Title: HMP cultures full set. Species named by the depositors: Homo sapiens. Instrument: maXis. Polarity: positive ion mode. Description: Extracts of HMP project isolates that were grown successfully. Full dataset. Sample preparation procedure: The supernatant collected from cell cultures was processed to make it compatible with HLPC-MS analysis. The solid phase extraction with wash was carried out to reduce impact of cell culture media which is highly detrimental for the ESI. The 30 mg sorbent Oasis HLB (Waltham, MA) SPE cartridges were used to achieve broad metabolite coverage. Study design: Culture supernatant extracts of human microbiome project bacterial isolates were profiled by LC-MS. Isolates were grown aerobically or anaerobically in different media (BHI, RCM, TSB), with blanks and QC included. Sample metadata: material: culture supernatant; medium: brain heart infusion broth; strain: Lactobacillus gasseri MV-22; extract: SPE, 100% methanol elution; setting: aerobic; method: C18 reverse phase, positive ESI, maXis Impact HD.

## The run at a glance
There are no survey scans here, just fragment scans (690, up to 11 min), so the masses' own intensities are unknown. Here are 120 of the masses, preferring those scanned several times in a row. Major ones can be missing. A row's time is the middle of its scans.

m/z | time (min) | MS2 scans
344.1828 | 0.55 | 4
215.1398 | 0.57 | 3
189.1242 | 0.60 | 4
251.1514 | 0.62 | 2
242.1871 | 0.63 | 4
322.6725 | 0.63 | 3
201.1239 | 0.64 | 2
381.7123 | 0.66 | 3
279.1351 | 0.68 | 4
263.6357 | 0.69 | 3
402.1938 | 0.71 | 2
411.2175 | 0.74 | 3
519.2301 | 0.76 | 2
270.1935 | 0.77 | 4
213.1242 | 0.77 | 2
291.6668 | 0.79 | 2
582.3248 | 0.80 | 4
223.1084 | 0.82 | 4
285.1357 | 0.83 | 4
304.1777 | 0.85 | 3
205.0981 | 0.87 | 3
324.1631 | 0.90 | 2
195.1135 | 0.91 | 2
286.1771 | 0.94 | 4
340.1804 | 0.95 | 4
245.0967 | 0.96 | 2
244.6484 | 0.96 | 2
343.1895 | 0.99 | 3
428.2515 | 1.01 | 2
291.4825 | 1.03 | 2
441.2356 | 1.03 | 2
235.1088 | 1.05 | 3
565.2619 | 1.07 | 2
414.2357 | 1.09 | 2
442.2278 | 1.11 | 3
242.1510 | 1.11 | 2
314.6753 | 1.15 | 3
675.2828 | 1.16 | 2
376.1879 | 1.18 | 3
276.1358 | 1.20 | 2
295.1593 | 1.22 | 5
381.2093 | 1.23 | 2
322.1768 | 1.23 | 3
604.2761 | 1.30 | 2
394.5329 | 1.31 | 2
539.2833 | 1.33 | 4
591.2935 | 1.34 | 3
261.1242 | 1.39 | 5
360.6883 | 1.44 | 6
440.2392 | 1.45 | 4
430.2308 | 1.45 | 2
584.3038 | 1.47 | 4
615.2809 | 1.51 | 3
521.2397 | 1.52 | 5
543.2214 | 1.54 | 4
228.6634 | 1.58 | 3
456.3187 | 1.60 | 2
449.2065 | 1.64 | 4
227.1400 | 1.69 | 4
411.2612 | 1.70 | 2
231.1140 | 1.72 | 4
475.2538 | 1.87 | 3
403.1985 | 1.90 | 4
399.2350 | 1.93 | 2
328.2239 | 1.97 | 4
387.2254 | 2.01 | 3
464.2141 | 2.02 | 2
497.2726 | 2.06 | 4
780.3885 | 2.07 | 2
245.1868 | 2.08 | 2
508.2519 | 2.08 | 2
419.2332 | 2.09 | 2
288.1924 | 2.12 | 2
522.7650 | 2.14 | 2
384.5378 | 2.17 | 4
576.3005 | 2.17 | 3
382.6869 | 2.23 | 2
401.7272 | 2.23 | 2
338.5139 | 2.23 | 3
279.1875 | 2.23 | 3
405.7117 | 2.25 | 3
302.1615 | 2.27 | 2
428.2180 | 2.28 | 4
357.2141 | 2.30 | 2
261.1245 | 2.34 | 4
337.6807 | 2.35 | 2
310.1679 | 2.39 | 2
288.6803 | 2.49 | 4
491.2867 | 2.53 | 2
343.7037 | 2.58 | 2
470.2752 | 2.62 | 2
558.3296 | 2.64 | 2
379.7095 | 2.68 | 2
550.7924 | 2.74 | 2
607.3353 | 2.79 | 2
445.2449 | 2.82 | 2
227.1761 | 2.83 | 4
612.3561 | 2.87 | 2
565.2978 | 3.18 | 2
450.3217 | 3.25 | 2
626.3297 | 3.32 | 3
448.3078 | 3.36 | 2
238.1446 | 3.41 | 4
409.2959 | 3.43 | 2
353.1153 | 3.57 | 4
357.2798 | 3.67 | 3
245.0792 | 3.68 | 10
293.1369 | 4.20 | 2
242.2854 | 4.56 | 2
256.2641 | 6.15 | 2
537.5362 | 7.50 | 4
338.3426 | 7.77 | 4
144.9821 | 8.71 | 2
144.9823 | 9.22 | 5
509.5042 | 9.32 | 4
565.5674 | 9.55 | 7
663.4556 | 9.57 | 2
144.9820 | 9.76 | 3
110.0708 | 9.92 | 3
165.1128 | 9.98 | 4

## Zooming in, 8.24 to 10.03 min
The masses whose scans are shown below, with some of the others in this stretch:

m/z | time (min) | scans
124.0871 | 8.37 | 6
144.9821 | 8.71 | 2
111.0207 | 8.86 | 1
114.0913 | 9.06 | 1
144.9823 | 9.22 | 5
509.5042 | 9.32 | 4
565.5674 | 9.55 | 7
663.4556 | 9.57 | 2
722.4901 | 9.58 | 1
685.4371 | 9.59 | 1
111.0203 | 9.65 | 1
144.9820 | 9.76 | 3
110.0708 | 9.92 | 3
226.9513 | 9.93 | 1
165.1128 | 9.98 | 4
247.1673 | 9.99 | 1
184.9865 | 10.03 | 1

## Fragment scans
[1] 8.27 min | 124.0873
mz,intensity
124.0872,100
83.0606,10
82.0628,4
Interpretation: Ion formula probably C6H10N3+. A better scan would help confirm this. (p = 0.83).
Peak formulas, by exact mass: 83.0606 = C4H7N2+ (C2H3N lost); 124.0872 = C6H10N3+ precursor

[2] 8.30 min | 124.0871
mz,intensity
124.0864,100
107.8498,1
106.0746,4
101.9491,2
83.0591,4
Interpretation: Ion formula probably C6H10N3+.

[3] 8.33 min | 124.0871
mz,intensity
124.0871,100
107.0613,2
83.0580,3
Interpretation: Composition C6H10N3+; not identified further. A better scan would help confirm this.

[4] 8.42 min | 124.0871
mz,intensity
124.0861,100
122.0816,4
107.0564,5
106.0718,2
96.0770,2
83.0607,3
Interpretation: Composition C6H10N3+; not identified further.

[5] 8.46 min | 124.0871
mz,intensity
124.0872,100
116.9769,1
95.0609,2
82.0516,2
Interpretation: Ion C6H10N3+, likely [M+H]+ of C6H9N3; structure open. (p = 0.90).
Structure candidates for C6H9N3 [M+H]+, most likely first: N-(3H-pyridazin-2-ylmethyl)methanimine, C=NCN1CC=CC=N1, p=0.09; 5-(aziridin-2-yl)-1-methylpyrazole, Cn1nccc1C1CN1, p=0.04; 1,2,3,5-tetrahydroimidazo[1,5-a]pyrazine, C1=NC=C2CNCN2C1, p=0.04; something else, p=0.83
Peak formulas, by exact mass: 95.0609 = C5H7N2+ (CH3N lost); 124.0872 = C6H10N3+ precursor

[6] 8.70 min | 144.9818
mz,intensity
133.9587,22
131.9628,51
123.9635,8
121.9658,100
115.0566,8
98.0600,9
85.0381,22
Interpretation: Reads as inorganic or metal-containing ion. (p = 0.80)

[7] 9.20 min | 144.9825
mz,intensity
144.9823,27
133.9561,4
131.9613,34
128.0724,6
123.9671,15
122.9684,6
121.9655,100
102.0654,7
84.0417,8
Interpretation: Reads as inorganic or metal-containing ion. (p = 0.80)

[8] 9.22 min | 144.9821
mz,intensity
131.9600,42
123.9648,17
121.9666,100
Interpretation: Reads as inorganic or metal-containing ion. (p = 0.80)

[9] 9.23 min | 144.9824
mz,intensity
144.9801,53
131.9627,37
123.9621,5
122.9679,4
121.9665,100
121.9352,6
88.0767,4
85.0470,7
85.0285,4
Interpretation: Reads as inorganic or metal-containing ion. (p = 0.80)

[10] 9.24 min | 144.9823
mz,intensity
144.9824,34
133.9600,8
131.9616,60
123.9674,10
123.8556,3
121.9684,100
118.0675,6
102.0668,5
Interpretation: Reads as inorganic or metal-containing ion. (p = 0.80)

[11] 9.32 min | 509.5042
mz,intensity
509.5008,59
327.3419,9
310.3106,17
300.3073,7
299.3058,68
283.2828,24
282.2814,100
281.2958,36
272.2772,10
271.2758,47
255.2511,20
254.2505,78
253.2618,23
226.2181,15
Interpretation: Composition C32H65N2O2+; not identified further. A better scan would help confirm this.

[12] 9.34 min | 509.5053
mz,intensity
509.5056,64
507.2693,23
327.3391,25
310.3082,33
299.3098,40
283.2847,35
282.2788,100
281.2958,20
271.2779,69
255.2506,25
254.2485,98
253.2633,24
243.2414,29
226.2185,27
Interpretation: Likely N-[2-(tetradecanoylamino)ethyl]hexadecanamide, CCCCCCCCCCCCCCCC(=O)NCCNC(=O)CCCCCCCCCCCCC or a close isomer (C32H64N2O2, [M+H]+). A better scan would help confirm this. (p = 0.73).
Peak formulas, by exact mass: 243.2414 = C14H31N2O+; 253.2633 = C16H33N2+; 254.2485 = C16H32NO+; 281.2958 = C18H37N2+; 282.2788 = C18H36NO+; 310.3082 = C20H40NO+; 509.5056 = C32H65N2O2+ precursor

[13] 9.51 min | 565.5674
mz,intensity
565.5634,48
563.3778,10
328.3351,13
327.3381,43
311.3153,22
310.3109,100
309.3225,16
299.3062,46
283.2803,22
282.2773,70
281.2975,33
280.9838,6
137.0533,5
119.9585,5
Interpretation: Likely N-[2-(hexadecanoylamino)ethyl]octadecanamide, CCCCCCCCCCCCCCCCCC(=O)NCCNC(=O)CCCCCCCCCCCCCCC or a close isomer (C36H72N2O2, [M+H]+). (p = 0.71).
Peak formulas, by exact mass: 282.2773 = C18H36NO+; 299.3062 = C18H39N2O+; 310.3109 = C20H40NO+; 327.3381 = C20H43N2O+; 565.5634 = C36H73N2O2+ precursor

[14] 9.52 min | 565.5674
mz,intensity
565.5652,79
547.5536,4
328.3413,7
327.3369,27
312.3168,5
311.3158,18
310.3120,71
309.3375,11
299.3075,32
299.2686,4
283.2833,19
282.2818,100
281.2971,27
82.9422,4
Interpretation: Composition C36H73N2O2+; not identified further. A better scan would help confirm this.

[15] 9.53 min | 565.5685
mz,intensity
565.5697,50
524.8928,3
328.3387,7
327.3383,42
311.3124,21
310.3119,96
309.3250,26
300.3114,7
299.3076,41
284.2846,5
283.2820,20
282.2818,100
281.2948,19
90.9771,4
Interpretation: Composition C36H73N2O2+; not identified further. (p = 0.97). Likely class: Fatty Acyls. A better scan would help confirm this.
Peak formulas, by exact mass: 281.2948 = C18H37N2+; 309.3250 = C20H41N2+; 310.3119 = C20H40NO+; 327.3383 = C20H43N2O+; 565.5697 = C36H73N2O2+ precursor

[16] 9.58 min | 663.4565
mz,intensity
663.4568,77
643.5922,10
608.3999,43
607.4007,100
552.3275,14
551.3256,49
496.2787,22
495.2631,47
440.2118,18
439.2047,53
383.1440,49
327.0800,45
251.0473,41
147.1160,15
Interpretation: Ion formula probably C42H64O4P+. (p = 0.81). Likely class: Organic phosphoric acids and derivatives.
Peak formulas, by exact mass: 147.1160 = C11H15+; 439.2047 = C26H32O4P+; 440.2118 = C26H33O4P+•; 495.2631 = C30H40O4P+; 551.3256 = C34H48O4P+; 608.3999 = C38H57O4P+•; 663.4568 = C42H64O4P+ precursor

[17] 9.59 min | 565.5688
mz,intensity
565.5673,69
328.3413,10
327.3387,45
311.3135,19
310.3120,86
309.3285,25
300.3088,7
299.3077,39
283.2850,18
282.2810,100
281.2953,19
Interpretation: Composition C36H73N2O2+; not identified further. A better scan would help confirm this.

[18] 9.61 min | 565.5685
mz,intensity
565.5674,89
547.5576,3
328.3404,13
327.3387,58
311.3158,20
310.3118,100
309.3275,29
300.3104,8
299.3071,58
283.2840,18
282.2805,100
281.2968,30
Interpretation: Likely N-[2-(hexadecanoylamino)ethyl]octadecanamide, CCCCCCCCCCCCCCCCCC(=O)NCCNC(=O)CCCCCCCCCCCCCCC or a close isomer (C36H72N2O2, [M+H]+). (p = 0.73). Likely class: Fatty Acyls.
Peak formulas, by exact mass: 282.2805 = C18H36NO+; 299.3071 = C18H39N2O+; 309.3275 = C20H41N2+; 310.3118 = C20H40NO+; 565.5674 = C36H73N2O2+ precursor

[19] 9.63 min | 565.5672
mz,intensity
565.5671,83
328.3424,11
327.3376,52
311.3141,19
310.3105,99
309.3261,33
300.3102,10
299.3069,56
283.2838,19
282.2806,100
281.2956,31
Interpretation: Composition C36H73N2O2+; not identified further. (p = 1.00). Likely class: Fatty Acyls.
Peak formulas, by exact mass: 281.2956 = C18H37N2+; 299.3069 = C18H39N2O+; 309.3261 = C20H41N2+; 310.3105 = C20H40NO+; 327.3376 = C20H43N2O+; 565.5671 = C36H73N2O2+ precursor

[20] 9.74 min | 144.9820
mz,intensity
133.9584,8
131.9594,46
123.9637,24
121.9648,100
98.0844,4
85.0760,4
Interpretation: Reads as inorganic or metal-containing ion. (p = 0.80)

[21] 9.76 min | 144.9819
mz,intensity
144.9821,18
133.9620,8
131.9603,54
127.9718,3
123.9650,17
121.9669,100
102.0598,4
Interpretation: Reads as inorganic or metal-containing ion. (p = 0.80)

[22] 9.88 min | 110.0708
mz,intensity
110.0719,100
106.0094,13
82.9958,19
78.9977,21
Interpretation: Ion formula probably C5H8N3+.

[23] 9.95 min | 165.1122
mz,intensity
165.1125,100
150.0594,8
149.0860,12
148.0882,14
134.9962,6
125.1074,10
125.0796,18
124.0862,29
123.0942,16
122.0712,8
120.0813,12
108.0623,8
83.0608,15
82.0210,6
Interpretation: Ion formula probably C8H13N4+. A better scan would help confirm this.

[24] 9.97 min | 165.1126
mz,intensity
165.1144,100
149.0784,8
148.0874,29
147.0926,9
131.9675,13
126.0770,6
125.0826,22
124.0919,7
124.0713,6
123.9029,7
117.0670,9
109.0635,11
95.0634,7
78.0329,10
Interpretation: Composition C8H13N4+; not identified further. A better scan would help confirm this.

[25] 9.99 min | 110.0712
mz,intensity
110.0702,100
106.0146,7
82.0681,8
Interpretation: Composition C5H8N3+; not identified further. A better scan would help confirm this.

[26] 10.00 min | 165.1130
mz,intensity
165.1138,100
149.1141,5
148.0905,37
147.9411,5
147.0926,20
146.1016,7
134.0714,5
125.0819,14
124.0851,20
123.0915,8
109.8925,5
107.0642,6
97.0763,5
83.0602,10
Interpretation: Composition C8H13N4+; not identified further. A better scan would help confirm this.

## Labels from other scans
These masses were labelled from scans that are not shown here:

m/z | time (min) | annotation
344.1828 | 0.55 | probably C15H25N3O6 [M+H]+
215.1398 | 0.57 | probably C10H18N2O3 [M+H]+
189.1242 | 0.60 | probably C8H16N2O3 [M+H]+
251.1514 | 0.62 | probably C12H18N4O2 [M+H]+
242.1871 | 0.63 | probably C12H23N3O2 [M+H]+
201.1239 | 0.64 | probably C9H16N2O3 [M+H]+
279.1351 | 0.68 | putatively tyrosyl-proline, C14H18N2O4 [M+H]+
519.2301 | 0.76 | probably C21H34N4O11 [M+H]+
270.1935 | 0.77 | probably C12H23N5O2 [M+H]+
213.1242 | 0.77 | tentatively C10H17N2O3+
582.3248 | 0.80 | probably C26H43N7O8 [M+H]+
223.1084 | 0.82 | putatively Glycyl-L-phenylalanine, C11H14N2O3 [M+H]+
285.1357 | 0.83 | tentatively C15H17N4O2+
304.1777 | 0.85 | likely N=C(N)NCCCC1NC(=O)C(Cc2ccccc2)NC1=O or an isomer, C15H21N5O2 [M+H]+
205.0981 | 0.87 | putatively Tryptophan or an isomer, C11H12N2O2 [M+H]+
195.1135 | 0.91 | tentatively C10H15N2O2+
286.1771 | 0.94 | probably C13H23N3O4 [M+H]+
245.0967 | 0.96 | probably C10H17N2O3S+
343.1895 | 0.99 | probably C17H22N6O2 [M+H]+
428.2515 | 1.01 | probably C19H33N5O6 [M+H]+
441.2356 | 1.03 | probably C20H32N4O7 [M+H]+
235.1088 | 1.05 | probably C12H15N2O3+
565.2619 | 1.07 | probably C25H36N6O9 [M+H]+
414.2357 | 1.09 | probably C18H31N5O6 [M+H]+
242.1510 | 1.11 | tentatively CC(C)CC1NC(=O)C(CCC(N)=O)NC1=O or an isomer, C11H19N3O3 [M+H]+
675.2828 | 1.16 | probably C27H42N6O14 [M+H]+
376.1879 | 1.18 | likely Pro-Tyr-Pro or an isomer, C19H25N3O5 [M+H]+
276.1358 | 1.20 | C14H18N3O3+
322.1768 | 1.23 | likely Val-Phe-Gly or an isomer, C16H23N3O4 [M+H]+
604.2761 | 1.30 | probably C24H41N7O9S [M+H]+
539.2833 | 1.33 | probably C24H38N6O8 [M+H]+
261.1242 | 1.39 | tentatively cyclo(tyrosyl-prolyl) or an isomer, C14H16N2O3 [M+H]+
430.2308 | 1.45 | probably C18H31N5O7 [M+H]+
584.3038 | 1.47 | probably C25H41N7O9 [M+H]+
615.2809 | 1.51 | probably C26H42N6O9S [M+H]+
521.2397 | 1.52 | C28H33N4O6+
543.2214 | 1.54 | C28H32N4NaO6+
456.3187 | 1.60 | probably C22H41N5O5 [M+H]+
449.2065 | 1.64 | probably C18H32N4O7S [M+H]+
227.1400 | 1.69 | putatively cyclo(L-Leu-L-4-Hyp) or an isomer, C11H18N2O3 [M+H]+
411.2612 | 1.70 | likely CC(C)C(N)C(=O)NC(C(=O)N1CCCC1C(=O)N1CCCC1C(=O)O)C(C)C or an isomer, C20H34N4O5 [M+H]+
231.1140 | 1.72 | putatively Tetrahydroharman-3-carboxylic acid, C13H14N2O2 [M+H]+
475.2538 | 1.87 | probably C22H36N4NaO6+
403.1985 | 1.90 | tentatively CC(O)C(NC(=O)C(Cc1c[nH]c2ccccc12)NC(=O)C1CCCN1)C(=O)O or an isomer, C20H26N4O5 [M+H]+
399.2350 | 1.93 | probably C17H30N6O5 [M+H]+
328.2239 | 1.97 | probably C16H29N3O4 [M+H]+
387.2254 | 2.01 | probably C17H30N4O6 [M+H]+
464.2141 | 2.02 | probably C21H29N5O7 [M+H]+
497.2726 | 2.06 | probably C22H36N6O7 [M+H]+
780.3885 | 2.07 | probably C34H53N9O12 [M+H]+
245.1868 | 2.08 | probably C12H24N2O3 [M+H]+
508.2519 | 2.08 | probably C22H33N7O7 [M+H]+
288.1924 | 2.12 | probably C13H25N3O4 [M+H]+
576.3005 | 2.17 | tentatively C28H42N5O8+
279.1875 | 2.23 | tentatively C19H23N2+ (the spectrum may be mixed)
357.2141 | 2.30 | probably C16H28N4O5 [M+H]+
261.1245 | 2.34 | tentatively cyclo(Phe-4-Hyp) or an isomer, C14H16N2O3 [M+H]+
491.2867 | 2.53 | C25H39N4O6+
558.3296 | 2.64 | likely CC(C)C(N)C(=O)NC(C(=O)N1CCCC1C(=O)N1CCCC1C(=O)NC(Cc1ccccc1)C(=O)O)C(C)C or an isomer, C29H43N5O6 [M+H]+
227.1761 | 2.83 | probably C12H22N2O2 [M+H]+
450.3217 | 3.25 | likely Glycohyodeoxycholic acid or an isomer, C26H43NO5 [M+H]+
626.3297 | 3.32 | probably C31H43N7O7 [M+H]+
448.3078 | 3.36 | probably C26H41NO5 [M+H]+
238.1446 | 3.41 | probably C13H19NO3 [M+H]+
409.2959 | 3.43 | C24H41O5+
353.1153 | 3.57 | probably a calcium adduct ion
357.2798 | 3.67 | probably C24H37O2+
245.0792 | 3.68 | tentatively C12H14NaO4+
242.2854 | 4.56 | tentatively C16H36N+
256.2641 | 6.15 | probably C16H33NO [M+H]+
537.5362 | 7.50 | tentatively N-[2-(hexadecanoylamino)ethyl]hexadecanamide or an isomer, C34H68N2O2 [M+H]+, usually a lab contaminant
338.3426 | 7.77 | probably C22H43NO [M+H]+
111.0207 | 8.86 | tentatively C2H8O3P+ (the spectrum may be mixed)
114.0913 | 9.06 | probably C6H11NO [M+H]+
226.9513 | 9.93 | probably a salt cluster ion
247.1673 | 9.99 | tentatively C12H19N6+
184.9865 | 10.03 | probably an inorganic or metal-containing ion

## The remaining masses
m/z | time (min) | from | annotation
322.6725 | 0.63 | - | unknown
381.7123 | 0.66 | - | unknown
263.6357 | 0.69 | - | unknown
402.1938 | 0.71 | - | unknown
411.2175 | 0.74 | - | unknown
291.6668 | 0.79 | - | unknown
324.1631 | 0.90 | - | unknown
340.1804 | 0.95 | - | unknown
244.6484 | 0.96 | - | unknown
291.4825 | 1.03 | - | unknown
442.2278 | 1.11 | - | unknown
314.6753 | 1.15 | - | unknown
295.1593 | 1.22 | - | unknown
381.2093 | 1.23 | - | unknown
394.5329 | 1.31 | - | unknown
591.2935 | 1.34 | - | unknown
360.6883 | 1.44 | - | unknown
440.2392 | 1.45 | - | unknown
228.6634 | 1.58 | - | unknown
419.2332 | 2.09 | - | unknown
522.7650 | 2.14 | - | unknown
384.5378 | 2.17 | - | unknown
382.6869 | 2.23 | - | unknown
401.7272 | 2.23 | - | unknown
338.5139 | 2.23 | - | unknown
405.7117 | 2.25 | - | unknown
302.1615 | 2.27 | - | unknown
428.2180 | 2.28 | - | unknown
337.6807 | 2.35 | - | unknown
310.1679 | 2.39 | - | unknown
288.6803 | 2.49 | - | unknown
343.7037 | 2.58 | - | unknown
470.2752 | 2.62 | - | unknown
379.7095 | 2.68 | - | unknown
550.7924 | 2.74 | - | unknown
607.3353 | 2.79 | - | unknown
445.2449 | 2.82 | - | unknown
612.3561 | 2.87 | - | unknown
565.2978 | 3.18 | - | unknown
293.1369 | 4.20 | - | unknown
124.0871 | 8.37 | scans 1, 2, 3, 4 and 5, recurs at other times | probably C6H9N3 [M+H]+ (perhaps background, or a peak's tail)
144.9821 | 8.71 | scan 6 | probably an inorganic or metal-containing ion
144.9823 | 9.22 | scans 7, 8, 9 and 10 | probably an inorganic or metal-containing ion
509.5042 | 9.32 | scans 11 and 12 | likely N-[2-(tetradecanoylamino)ethyl]hexadecanamide or an isomer, C32H64N2O2 [M+H]+, usually a lab contaminant
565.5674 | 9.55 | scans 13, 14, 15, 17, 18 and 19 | likely N-[2-(hexadecanoylamino)ethyl]octadecanamide or an isomer, C36H72N2O2 [M+H]+, usually a lab contaminant
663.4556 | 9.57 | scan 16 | tentatively C42H64O4P+
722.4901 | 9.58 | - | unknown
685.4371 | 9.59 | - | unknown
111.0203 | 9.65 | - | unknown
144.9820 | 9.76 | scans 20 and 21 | probably an inorganic or metal-containing ion
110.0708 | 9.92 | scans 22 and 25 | tentatively C5H8N3+
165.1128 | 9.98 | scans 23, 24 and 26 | tentatively C8H13N4+